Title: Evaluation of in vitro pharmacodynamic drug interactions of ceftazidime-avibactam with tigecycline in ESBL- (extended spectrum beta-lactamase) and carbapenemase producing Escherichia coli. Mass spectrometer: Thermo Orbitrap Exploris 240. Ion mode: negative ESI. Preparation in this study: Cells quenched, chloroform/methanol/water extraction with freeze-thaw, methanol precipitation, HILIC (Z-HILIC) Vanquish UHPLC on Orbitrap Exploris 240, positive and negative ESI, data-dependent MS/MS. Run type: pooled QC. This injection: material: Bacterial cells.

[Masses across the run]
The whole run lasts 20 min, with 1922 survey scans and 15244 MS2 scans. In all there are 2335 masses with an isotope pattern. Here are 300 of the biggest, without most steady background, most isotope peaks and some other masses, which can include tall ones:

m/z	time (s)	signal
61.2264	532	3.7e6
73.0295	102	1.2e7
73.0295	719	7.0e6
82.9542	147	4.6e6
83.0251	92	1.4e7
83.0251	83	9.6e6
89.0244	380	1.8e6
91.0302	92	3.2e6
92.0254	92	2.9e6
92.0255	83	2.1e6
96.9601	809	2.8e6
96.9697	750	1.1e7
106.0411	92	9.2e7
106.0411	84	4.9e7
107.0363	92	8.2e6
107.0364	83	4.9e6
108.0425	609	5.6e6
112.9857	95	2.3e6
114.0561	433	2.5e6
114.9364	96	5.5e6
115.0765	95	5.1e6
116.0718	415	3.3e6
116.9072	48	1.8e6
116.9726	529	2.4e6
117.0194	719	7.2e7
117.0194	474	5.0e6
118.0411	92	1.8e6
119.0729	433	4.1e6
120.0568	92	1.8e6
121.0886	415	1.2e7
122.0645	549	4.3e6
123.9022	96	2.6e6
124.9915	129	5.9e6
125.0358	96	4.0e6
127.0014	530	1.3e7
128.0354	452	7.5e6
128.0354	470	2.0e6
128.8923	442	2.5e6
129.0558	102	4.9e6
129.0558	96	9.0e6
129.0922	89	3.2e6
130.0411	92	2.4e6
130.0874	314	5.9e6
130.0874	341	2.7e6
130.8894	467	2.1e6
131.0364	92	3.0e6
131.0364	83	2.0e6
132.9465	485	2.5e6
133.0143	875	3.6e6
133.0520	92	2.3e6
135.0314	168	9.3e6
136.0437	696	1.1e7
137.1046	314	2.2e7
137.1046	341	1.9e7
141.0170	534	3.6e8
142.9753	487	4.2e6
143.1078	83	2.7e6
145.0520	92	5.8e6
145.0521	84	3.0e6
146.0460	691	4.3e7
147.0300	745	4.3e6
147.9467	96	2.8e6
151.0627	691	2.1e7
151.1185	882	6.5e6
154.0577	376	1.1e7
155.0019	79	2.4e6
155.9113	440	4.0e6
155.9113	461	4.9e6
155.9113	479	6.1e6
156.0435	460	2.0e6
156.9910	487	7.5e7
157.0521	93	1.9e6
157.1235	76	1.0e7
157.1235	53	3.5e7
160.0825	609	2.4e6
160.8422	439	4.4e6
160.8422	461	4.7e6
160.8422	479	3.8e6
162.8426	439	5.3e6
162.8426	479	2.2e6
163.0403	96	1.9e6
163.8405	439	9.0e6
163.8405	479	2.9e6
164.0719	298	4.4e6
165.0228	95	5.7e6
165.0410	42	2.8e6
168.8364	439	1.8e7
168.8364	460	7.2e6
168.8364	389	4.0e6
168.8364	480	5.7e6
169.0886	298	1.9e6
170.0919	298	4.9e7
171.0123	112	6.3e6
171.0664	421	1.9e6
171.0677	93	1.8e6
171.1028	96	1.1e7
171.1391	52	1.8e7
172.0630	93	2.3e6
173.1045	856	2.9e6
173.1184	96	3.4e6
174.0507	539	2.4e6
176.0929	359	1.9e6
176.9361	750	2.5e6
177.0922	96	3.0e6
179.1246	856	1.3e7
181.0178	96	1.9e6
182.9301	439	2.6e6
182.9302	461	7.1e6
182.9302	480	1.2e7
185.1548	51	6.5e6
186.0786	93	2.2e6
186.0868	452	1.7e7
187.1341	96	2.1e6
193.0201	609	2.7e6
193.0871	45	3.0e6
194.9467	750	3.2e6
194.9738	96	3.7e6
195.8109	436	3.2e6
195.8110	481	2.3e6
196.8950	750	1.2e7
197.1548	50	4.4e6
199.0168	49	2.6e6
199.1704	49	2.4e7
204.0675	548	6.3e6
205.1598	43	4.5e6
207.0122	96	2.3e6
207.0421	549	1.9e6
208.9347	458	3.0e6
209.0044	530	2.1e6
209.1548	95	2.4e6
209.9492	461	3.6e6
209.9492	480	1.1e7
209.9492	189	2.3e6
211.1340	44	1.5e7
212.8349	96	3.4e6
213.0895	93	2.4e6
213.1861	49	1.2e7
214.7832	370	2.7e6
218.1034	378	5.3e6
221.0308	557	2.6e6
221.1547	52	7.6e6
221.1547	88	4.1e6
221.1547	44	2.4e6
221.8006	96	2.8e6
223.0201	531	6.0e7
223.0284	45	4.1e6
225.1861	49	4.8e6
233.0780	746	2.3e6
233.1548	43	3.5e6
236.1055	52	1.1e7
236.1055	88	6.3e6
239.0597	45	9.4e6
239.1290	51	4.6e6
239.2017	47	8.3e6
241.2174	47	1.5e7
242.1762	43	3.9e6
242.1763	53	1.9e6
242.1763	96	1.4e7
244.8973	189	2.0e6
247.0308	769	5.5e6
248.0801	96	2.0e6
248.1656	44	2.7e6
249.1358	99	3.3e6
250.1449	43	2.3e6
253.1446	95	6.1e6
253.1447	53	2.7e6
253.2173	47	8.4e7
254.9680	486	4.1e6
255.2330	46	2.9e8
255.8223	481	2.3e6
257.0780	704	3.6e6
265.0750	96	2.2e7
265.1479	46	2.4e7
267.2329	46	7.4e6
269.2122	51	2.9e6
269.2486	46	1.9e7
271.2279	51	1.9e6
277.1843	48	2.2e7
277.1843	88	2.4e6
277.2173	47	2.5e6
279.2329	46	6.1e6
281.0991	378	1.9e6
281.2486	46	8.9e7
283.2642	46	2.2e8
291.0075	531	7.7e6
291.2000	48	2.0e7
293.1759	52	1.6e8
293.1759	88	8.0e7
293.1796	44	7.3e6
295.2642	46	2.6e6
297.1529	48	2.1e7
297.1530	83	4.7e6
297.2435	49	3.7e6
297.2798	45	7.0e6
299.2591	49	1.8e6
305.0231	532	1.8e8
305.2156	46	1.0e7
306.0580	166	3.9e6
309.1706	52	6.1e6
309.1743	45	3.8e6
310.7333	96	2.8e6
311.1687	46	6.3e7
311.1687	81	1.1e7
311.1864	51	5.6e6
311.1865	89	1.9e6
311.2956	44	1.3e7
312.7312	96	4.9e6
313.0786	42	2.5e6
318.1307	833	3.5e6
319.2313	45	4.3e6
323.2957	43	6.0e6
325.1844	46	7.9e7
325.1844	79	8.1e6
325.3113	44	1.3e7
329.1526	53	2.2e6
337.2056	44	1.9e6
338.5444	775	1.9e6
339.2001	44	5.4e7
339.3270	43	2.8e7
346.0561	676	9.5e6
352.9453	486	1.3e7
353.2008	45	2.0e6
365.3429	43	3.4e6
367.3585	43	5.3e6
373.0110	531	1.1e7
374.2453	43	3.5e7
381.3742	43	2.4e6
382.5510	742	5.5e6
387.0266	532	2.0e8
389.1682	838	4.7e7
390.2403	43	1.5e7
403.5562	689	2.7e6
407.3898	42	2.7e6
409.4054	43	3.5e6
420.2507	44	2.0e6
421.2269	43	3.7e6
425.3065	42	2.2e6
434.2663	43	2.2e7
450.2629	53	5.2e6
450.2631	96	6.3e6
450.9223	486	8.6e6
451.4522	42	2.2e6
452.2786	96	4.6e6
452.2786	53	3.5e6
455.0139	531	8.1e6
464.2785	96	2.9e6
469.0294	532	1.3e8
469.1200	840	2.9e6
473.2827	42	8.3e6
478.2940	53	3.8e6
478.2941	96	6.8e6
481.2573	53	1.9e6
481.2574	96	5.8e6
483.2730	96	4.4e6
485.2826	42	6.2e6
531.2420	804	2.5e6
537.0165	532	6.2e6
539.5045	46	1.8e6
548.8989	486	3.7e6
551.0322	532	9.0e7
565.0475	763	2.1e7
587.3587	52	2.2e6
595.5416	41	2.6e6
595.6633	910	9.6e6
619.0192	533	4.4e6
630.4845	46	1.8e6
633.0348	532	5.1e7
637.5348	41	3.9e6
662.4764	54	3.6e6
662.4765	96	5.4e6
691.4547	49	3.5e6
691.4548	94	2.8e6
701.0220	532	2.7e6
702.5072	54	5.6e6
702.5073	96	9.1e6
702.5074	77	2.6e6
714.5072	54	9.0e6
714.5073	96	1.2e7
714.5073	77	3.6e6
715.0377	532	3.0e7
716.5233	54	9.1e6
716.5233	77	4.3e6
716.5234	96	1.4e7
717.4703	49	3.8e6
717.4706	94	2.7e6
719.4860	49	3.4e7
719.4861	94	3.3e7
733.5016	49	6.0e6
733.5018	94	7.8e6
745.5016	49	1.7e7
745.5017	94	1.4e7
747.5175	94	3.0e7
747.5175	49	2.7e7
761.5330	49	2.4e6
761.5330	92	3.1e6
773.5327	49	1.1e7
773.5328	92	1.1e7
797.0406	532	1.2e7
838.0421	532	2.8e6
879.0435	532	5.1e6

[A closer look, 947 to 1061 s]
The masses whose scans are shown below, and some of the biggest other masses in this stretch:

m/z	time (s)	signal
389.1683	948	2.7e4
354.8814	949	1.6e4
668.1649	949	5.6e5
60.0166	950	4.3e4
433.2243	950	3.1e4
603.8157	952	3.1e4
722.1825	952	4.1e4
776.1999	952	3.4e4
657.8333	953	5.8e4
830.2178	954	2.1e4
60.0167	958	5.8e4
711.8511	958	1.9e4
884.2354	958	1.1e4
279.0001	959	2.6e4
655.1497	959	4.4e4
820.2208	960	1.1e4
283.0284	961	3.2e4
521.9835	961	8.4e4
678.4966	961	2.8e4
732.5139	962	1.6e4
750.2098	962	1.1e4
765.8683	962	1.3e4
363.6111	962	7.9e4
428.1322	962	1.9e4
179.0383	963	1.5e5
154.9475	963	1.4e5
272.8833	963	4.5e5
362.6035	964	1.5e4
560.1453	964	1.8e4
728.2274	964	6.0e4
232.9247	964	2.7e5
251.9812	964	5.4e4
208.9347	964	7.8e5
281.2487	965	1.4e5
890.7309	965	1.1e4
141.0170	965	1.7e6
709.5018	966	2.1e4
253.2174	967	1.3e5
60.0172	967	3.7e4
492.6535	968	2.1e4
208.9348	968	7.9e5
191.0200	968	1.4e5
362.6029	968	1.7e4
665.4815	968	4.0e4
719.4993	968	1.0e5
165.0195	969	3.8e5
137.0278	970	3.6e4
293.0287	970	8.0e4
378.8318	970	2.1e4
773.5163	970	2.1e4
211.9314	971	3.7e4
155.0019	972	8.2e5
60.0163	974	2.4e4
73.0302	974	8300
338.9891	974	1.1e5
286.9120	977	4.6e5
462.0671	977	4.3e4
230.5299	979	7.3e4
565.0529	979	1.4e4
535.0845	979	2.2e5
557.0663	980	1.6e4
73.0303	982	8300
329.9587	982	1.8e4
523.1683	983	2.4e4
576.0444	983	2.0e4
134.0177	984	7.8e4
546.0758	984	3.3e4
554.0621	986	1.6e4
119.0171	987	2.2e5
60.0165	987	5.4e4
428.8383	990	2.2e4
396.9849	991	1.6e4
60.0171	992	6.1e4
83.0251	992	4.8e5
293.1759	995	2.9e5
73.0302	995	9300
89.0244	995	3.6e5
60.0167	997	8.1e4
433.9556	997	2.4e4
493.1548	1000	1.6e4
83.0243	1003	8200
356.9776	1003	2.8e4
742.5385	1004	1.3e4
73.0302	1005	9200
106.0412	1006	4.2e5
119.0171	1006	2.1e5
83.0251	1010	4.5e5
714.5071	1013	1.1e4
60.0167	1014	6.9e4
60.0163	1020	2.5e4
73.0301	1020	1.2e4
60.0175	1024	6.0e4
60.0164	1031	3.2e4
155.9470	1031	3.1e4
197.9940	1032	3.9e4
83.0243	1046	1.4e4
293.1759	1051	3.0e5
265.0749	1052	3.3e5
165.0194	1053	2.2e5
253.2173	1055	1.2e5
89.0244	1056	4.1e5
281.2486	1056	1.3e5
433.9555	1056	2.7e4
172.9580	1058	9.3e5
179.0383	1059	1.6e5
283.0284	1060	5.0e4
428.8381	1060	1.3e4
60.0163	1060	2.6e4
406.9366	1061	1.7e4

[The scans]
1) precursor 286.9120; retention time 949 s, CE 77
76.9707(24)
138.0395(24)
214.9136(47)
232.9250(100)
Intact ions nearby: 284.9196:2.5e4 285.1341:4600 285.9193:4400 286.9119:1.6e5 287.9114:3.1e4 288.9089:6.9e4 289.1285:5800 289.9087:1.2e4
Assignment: Reads as inorganic or metal-containing ion. A better scan would help confirm this.

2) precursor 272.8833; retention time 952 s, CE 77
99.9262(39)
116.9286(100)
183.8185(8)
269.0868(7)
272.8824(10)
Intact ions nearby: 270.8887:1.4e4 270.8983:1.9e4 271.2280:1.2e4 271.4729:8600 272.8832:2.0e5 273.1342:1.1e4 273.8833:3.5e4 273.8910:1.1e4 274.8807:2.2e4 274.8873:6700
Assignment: Reads as inorganic or metal-containing ion.

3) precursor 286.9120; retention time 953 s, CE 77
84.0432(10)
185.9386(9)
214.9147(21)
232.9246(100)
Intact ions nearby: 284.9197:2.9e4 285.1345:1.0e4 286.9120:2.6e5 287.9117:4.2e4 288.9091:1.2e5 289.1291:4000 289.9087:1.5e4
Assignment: Reads as inorganic or metal-containing ion.

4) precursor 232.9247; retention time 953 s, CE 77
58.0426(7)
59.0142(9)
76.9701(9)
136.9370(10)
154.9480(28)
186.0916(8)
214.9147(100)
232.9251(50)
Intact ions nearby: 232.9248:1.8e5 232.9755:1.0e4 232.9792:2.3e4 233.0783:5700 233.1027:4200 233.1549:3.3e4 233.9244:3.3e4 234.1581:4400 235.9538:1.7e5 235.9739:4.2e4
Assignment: Reads as inorganic or metal-containing ion.

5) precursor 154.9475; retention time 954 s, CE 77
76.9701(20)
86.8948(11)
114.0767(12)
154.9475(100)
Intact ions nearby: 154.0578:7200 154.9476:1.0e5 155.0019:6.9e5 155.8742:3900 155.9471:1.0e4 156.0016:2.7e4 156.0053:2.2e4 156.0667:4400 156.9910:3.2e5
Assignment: Tentative composition C2H3O4S2-. A better scan would help confirm this. The spectrum may be mixed.

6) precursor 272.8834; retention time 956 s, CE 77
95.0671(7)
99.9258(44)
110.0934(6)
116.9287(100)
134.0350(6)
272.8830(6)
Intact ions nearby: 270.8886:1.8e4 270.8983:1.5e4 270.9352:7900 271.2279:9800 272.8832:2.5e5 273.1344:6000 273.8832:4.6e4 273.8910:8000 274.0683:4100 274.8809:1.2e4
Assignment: Reads as inorganic or metal-containing ion.

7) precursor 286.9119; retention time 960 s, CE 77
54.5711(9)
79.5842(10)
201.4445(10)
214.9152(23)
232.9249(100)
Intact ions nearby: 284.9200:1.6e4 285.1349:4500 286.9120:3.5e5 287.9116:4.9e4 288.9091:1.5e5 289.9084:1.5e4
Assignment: Reads as inorganic or metal-containing ion. A better scan would help confirm this.

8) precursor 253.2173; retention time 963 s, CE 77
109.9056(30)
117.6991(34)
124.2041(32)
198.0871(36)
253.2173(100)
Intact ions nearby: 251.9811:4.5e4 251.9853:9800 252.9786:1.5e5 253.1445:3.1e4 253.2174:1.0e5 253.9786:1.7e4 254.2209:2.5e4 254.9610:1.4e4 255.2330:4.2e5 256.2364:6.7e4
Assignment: Composition C16H29O2-; not identified further. A better scan would help confirm this. Much of the strong signal is not assigned to this ion. The spectrum may be mixed.

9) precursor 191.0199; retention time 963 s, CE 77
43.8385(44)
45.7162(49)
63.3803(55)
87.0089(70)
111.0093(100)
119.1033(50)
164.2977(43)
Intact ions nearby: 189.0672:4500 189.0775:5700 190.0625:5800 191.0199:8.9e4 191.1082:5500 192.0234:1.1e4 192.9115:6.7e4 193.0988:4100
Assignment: [M-H]- of C6H8O7; a weak lead is Citric acid, O=C(O)CC(O)(CC(=O)O)C(=O)O or something close to it. Much of the strong signal is not assigned to this ion.

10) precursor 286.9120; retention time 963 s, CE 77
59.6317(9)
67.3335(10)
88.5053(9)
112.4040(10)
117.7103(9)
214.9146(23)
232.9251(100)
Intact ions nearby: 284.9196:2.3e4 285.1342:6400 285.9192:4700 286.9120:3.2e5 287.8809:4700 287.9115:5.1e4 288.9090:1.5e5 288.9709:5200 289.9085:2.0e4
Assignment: Reads as inorganic or metal-containing ion. A better scan would help confirm this.

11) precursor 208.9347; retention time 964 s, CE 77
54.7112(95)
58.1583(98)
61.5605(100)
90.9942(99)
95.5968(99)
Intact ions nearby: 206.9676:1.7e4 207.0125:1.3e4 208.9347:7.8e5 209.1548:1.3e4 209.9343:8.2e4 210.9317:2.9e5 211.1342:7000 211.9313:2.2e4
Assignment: Tentative composition C5H3Cl2N2OS-. A better scan would help confirm this. Much of the strong signal is not assigned to this ion.

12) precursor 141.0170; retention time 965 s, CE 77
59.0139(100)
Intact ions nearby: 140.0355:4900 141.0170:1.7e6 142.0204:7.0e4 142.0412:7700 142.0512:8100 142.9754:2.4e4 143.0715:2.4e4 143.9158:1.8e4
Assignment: Composition C4H6NaO4-; not identified further. This ion alone may not settle the call.
Peak formulas, by exact mass:
  59.0139 C2H3O2- (C2H3NaO2 lost)

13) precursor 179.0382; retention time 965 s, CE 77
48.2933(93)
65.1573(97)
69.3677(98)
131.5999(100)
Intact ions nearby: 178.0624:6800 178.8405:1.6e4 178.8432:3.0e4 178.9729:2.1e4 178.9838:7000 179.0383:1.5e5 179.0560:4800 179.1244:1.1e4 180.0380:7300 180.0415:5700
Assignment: Tentative composition C6H11O4S-. A better scan would help confirm this. Much of the strong signal is not assigned to this ion.

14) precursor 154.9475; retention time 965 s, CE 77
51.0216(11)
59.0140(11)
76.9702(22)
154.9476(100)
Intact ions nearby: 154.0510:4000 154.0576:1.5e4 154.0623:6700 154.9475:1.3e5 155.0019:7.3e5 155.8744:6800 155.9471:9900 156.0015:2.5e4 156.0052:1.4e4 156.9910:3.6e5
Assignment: Tentative composition C2H3O4S2-. A better scan would help confirm this. The spectrum may be mixed.
Peak formulas, by exact mass:
  154.9476 C2H3O4S2- precursor
  76.9702 CHO2S- (CH2O2S lost)
  59.0140 C2H3O2- (O2S2 lost)

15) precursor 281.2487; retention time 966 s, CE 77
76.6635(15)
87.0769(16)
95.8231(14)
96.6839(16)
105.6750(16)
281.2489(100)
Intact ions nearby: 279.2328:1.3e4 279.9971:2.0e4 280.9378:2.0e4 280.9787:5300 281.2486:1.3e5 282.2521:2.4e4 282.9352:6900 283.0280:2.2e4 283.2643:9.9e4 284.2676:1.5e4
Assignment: Composition C18H33O2-; not identified further. A better scan would help confirm this.

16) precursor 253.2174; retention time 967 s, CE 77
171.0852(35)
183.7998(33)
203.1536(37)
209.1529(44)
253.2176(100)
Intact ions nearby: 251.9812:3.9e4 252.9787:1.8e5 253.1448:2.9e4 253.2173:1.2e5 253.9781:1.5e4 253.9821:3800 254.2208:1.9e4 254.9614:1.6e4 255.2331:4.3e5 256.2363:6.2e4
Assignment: C16H29O2-; most likely C16H30O2 as [M-H]-. No structure assigned. The spectrum may be mixed.

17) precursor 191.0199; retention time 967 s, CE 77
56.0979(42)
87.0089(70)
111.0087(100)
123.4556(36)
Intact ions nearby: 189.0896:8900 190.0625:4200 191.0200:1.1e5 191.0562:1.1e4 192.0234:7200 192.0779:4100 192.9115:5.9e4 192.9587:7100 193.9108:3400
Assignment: [M-H]- of C6H8O7; probably Citric acid, O=C(O)CC(O)(CC(=O)O)C(=O)O or a near isomer. A better scan would help confirm this.
Peak formulas, by exact mass:
  111.0087 C5H3O3- (CH4O4 lost)
  87.0089 C3H3O3-
Possible structures for C6H8O7 [M-H]- (probability):
  Citric acid, O=C(O)CC(O)(CC(=O)O)C(=O)O: 0.44
  2-(dioxiran-3-ylmethyl)-2-hydroxybutanedioic acid, O=C(O)CC(O)(CC1OO1)C(=O)O: 0.09
  4,5-dehydro-glucuronic acid, O=C(O)C1=C(O)C(O)C(O)C(O)O1: 0.03
  other: 0.44

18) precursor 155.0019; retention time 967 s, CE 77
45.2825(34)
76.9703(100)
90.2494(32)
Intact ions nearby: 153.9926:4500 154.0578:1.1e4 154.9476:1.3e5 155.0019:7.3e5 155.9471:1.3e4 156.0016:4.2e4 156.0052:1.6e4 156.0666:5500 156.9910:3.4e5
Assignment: Tentative composition C3H7O5S-. A better scan would help confirm this.
Peak formulas, by exact mass:
  76.9703 CHO2S- (C2H6O3 lost)
Possible structures for C3H8O5S [M-H]- (probability):
  methyl 2,2-dihydroxyethanesulfonate, COS(=O)(=O)CC(O)O: 0.11
  other: 0.89

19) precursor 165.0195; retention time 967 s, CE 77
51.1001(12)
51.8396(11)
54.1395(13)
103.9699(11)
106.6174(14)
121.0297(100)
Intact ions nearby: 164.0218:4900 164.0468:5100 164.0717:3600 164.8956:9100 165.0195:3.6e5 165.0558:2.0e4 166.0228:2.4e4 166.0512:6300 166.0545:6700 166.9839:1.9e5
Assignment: C8H5O4-; most likely C8H6O4 as [M-H]-. No structure assigned. A better scan would help confirm this.
Peak formulas, by exact mass:
  121.0297 C7H5O2- (CO2 lost)

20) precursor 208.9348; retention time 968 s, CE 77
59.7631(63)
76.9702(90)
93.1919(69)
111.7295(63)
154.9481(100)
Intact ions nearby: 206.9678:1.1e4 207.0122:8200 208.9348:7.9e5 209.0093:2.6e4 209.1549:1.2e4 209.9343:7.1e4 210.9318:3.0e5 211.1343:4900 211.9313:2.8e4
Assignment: Tentative composition C2H6ClO5S2-. This ion alone may not settle the call. Much of the strong signal is not assigned to this ion.

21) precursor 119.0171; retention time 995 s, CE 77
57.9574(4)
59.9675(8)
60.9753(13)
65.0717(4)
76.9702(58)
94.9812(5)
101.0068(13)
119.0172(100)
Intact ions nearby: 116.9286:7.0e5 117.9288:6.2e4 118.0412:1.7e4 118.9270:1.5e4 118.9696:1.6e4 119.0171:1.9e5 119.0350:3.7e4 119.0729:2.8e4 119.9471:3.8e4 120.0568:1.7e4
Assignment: Tentative composition C4H7O2S-.
Peak formulas, by exact mass:
  119.0172 C4H7O2S- precursor
  101.0068 C4H5OS- (H2O lost)
  76.9702 CHO2S- (C3H6 lost)
  60.9753 CHOS- (C3H6O lost)

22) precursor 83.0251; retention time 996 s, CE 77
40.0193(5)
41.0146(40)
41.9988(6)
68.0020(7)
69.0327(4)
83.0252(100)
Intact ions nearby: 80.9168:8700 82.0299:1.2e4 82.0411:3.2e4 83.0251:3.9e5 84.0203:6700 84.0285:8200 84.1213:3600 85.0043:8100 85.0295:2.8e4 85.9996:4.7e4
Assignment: C3H3N2O-; most likely C3H4N2O as [M-H]-. No structure assigned.
Peak formulas, by exact mass:
  83.0252 C3H3N2O- precursor
  68.0020 C2N2O-•
  41.9988 CNO- (C2H3N lost)
  40.0193 C2H2N- (HNCO lost)
Possible structures for C3H4N2O [M-H]- (probability):
  N-cyanoacetamide, CC(=O)NC#N: 0.31
  other: 0.69

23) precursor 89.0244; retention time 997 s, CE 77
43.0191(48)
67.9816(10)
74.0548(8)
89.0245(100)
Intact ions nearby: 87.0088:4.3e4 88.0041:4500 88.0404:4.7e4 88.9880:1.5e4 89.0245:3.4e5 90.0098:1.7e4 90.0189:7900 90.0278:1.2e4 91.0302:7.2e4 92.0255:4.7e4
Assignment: Composition C3H5O3-; not identified further.
Peak formulas, by exact mass:
  89.0245 C3H5O3- precursor
  43.0191 C2H3O- (CH2O2 lost)

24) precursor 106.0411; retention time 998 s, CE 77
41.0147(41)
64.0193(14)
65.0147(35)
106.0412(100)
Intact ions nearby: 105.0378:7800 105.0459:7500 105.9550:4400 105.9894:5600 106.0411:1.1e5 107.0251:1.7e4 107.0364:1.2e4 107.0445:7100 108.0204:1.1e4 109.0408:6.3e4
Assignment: Composition C5H4N3-; not identified further.
Peak formulas, by exact mass:
  106.0412 C5H4N3- precursor
  65.0147 C3HN2- (C2H3N lost)
  64.0193 C4H2N- (CH2N2 lost)

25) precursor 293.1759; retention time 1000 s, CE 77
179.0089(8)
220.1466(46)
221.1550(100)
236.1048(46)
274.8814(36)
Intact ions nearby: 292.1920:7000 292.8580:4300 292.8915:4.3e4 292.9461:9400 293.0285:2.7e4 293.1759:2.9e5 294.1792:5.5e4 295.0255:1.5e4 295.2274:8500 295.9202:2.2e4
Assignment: Composition C17H25O4-; not identified further.
Peak formulas, by exact mass:
  236.1048 C13H16O4-•
  221.1550 C14H21O2- (C3H4O2 lost)
  220.1466 C14H20O2-•

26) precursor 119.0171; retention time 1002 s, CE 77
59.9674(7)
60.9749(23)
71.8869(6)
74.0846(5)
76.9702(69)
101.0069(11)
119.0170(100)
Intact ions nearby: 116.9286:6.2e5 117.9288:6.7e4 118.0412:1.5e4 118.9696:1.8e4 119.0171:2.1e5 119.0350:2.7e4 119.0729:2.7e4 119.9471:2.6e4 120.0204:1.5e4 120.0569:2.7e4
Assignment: Tentative composition C4H7O2S-. Class: Sulfonyls.
Peak formulas, by exact mass:
  119.0170 C4H7O2S- precursor
  101.0069 C4H5OS- (H2O lost)
  76.9702 CHO2S- (C3H6 lost)
  60.9749 CHOS- (C3H6O lost)

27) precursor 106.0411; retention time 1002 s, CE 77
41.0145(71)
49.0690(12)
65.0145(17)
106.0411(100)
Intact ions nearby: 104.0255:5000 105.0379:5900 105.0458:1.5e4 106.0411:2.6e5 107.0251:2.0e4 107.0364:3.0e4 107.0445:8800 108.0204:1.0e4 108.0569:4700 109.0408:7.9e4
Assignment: C5H4N3-; most likely C5H5N3 as [M-H]-. No structure assigned.
Peak formulas, by exact mass:
  106.0411 C5H4N3- precursor
  65.0145 C3HN2- (C2H3N lost)

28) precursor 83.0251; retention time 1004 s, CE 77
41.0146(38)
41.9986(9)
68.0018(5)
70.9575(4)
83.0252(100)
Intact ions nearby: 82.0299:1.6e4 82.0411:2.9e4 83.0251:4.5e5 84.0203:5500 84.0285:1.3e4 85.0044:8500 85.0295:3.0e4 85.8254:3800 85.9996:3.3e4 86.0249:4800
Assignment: C3H3N2O-; most likely C3H4N2O as [M-H]-. No structure assigned.
Peak formulas, by exact mass:
  83.0252 C3H3N2O- precursor
  68.0018 C2N2O-•
  41.9986 CNO- (C2H3N lost)
Possible structures for C3H4N2O [M-H]- (probability):
  N-cyanoacetamide, CC(=O)NC#N: 0.37
  other: 0.63

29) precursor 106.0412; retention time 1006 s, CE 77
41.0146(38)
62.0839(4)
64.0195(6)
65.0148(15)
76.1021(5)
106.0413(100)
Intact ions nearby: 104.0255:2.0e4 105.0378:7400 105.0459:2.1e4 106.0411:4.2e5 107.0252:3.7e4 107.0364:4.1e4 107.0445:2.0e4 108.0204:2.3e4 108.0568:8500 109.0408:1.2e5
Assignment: C5H4N3-; most likely C5H5N3 as [M-H]-. No structure assigned.
Peak formulas, by exact mass:
  106.0413 C5H4N3- precursor
  65.0148 C3HN2- (C2H3N lost)
  64.0195 C4H2N- (CH2N2 lost)
Possible structures for C5H5N3 [M-H]- (probability):
  5-ethynyl-1H-imidazol-2-amine, C#Cc1cnc(N)[nH]1: 0.10
  CC(CC#N)=NC#N (in silico): 0.04
  other: 0.86

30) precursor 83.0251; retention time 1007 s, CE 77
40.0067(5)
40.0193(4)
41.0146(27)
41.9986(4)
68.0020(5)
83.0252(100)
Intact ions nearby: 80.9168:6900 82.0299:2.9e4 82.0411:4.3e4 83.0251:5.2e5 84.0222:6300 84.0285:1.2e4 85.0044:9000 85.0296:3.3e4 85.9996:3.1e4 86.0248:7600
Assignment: C3H3N2O-; most likely C3H4N2O as [M-H]-. No structure assigned.
Peak formulas, by exact mass:
  83.0252 C3H3N2O- precursor
  68.0020 C2N2O-•
  41.9986 CNO- (C2H3N lost)
  40.0193 C2H2N- (HNCO lost)
Possible structures for C3H4N2O [M-H]- (probability):
  N-cyanoacetamide, CC(=O)NC#N: 0.43
  other: 0.57

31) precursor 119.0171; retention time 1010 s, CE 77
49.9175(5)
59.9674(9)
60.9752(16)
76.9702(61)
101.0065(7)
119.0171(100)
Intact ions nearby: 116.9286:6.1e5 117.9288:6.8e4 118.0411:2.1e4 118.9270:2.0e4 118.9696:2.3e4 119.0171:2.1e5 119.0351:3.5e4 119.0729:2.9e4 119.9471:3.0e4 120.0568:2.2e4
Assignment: Tentative composition C4H7O2S-.
Peak formulas, by exact mass:
  119.0171 C4H7O2S- precursor
  101.0065 C4H5OS- (H2O lost)
  76.9702 CHO2S- (C3H6 lost)
  60.9752 CHOS- (C3H6O lost)

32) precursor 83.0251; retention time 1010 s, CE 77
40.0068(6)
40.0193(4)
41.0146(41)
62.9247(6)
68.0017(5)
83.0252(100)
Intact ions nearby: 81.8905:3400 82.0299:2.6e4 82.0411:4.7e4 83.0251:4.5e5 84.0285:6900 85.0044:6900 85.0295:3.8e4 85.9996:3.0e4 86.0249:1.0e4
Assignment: C3H3N2O-; most likely C3H4N2O as [M-H]-. No structure assigned.
Peak formulas, by exact mass:
  83.0252 C3H3N2O- precursor
  68.0017 C2N2O-•
  40.0193 C2H2N- (HNCO lost)
Possible structures for C3H4N2O [M-H]- (probability):
  N-cyanoacetamide, CC(=O)NC#N: 0.43
  other: 0.57

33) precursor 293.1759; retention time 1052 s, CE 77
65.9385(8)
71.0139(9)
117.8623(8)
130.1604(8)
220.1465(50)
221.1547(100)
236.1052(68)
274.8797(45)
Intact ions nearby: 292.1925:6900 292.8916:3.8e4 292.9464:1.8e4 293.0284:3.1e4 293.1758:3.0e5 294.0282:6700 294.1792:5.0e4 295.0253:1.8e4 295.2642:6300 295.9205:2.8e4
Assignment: Neutral formula C17H26O4 ([M-H]-); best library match 6-Gingerol, SMILES CCCCCC(O)CC(=O)CCc1ccc(O)c(OC)c1. No standard was run, so an isomer is possible.
Peak formulas, by exact mass:
  236.1052 C13H16O4-•
  221.1547 C14H21O2- (C3H4O2 lost)
  220.1465 C14H20O2-•
  71.0139 C3H3O2-

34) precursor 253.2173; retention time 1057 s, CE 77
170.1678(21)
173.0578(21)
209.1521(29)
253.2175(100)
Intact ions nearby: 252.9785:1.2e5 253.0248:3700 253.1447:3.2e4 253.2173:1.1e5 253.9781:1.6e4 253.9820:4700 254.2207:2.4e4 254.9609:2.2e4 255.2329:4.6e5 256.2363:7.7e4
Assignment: Composition C16H29O2-; not identified further. The spectrum may be mixed.

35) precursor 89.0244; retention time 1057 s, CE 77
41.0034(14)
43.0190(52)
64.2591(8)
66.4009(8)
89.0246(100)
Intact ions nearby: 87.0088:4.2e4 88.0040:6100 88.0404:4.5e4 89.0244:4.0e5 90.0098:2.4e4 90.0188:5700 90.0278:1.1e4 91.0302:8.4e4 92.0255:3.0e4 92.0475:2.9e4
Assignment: Composition C3H5O3-; not identified further.
Peak formulas, by exact mass:
  89.0246 C3H5O3- precursor
  43.0190 C2H3O- (CH2O2 lost)
  41.0034 C2HO- (CH4O2 lost)

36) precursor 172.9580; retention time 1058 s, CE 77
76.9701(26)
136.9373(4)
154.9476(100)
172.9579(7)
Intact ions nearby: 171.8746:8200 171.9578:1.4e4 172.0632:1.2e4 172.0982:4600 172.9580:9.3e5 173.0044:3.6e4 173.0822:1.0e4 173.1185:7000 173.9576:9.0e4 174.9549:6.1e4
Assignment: Tentative composition C2H5O5S2-. This ion alone may not settle the call.
Peak formulas, by exact mass:
  172.9579 C2H5O5S2- precursor
  154.9476 C2H3O4S2- (H2O lost)
  136.9373 C2HO3S2- (2 H2O lost)
  76.9701 CHO2S- (CH4O3S lost)

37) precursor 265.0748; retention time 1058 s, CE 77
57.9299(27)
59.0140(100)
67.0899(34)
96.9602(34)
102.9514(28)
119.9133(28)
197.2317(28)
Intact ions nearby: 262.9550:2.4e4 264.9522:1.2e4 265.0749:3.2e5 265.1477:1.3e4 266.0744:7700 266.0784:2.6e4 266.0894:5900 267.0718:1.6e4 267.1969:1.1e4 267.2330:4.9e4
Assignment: Composition C10H17O6S-; not identified further. A better scan would help confirm this. Much of the strong signal is not assigned to this ion.

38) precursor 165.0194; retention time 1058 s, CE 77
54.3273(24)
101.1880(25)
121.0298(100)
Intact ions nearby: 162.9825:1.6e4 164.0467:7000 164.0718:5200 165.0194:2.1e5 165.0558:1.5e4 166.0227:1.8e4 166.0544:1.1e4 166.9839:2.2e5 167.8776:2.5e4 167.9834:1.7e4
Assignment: C8H5O4-; most likely C8H6O4 as [M-H]-. No structure assigned. A better scan would help confirm this.
Peak formulas, by exact mass:
  121.0298 C7H5O2- (CO2 lost)

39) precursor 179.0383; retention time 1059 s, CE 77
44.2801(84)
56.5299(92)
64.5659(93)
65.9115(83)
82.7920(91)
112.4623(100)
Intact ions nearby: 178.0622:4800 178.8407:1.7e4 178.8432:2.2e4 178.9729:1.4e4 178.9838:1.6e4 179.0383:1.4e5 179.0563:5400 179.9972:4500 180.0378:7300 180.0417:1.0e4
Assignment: Tentative composition C6H11O4S-. A better scan would help confirm this. Much of the strong signal is not assigned to this ion.

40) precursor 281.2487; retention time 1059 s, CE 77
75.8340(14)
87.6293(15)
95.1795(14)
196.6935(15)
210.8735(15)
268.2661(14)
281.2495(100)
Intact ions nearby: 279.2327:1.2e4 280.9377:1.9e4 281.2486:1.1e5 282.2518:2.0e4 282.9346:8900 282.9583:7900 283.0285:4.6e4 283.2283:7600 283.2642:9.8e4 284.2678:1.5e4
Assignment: Tentative composition C18H33O2-. A better scan would help confirm this.

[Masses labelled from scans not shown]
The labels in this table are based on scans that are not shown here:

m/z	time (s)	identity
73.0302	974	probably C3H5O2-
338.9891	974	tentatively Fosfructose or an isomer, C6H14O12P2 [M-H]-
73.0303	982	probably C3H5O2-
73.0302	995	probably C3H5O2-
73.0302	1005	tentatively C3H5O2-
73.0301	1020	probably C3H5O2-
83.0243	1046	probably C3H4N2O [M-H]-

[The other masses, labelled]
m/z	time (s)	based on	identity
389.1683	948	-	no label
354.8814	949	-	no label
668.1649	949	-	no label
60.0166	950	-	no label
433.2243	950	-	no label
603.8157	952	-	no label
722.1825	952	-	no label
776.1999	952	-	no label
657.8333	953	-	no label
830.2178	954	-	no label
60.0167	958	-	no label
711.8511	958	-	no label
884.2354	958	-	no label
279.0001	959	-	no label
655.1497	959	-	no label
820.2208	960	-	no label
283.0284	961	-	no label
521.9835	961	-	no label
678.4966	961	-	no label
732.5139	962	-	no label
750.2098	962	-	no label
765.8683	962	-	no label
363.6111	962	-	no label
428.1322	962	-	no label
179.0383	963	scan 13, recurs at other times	tentatively C6H11O4S- (the spectrum may be mixed) (perhaps background, or a peak's tail)
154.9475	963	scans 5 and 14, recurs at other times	tentatively C2H3O4S2- (the spectrum may be mixed) (perhaps background, or a peak's tail)
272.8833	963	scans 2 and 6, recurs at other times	probably an inorganic or metal-containing ion (perhaps background, or a peak's tail)
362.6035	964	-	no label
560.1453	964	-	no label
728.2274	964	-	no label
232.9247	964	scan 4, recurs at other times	probably an inorganic or metal-containing ion (perhaps background, or a peak's tail)
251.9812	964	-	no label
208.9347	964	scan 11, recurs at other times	tentatively C5H3Cl2N2OS- (the spectrum may be mixed) (perhaps background, or a peak's tail)
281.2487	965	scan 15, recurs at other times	probably C18H33O2- (perhaps background, or a peak's tail)
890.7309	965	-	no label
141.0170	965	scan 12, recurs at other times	probably C4H6NaO4- (perhaps background, or a peak's tail)
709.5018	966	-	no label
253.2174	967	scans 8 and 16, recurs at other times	probably C16H30O2 [M-H]- (the spectrum may be mixed) (perhaps background, or a peak's tail)
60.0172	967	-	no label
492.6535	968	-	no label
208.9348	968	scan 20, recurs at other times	tentatively C2H6ClO5S2- (the spectrum may be mixed) (perhaps background, or a peak's tail)
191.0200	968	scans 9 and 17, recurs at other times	likely Citric acid or an isomer, C6H8O7 [M-H]- (perhaps background, or a peak's tail)
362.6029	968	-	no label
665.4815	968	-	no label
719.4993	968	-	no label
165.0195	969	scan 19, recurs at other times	probably C8H6O4 [M-H]- (perhaps background, or a peak's tail)
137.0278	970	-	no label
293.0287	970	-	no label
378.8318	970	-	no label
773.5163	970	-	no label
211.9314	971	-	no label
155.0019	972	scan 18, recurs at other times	tentatively C3H7O5S- (perhaps background, or a peak's tail)
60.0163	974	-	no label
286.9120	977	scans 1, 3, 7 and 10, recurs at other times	probably an inorganic or metal-containing ion (perhaps background, or a peak's tail)
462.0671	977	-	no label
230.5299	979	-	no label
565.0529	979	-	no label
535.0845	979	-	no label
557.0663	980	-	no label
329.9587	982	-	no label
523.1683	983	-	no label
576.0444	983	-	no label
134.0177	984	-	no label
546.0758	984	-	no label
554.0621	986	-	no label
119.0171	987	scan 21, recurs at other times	tentatively C4H7O2S- (perhaps background, or a peak's tail)
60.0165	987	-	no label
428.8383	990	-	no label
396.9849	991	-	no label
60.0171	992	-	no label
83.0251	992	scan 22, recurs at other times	probably C3H4N2O [M-H]- (perhaps background, or a peak's tail)
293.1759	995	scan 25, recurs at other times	C17H25O4- (perhaps background, or a peak's tail)
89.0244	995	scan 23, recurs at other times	C3H5O3- (perhaps background, or a peak's tail)
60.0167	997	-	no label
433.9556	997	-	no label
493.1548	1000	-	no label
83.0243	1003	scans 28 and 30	probably C3H4N2O [M-H]-
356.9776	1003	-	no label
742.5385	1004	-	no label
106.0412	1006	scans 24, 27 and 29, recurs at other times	probably C5H5N3 [M-H]- (perhaps background, or a peak's tail)
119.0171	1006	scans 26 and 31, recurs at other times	tentatively C4H7O2S- (perhaps background, or a peak's tail)
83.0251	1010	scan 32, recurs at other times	probably C3H4N2O [M-H]- (perhaps background, or a peak's tail)
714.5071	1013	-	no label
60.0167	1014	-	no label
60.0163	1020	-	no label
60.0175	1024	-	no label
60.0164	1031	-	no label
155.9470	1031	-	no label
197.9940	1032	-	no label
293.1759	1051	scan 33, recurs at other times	putatively 6-Gingerol, C17H26O4 [M-H]- (perhaps background, or a peak's tail)
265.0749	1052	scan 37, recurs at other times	probably C10H17O6S- (the spectrum may be mixed) (perhaps background, or a peak's tail)
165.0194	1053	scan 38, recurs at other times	probably C8H6O4 [M-H]- (perhaps background, or a peak's tail)
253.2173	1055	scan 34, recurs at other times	probably C16H29O2- (the spectrum may be mixed) (perhaps background, or a peak's tail)
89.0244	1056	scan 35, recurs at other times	C3H5O3- (perhaps background, or a peak's tail)
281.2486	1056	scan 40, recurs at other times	tentatively C18H33O2- (perhaps background, or a peak's tail)
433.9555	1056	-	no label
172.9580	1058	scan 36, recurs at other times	tentatively C2H5O5S2- (perhaps background, or a peak's tail)
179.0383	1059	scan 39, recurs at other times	tentatively C6H11O4S- (the spectrum may be mixed) (perhaps background, or a peak's tail)
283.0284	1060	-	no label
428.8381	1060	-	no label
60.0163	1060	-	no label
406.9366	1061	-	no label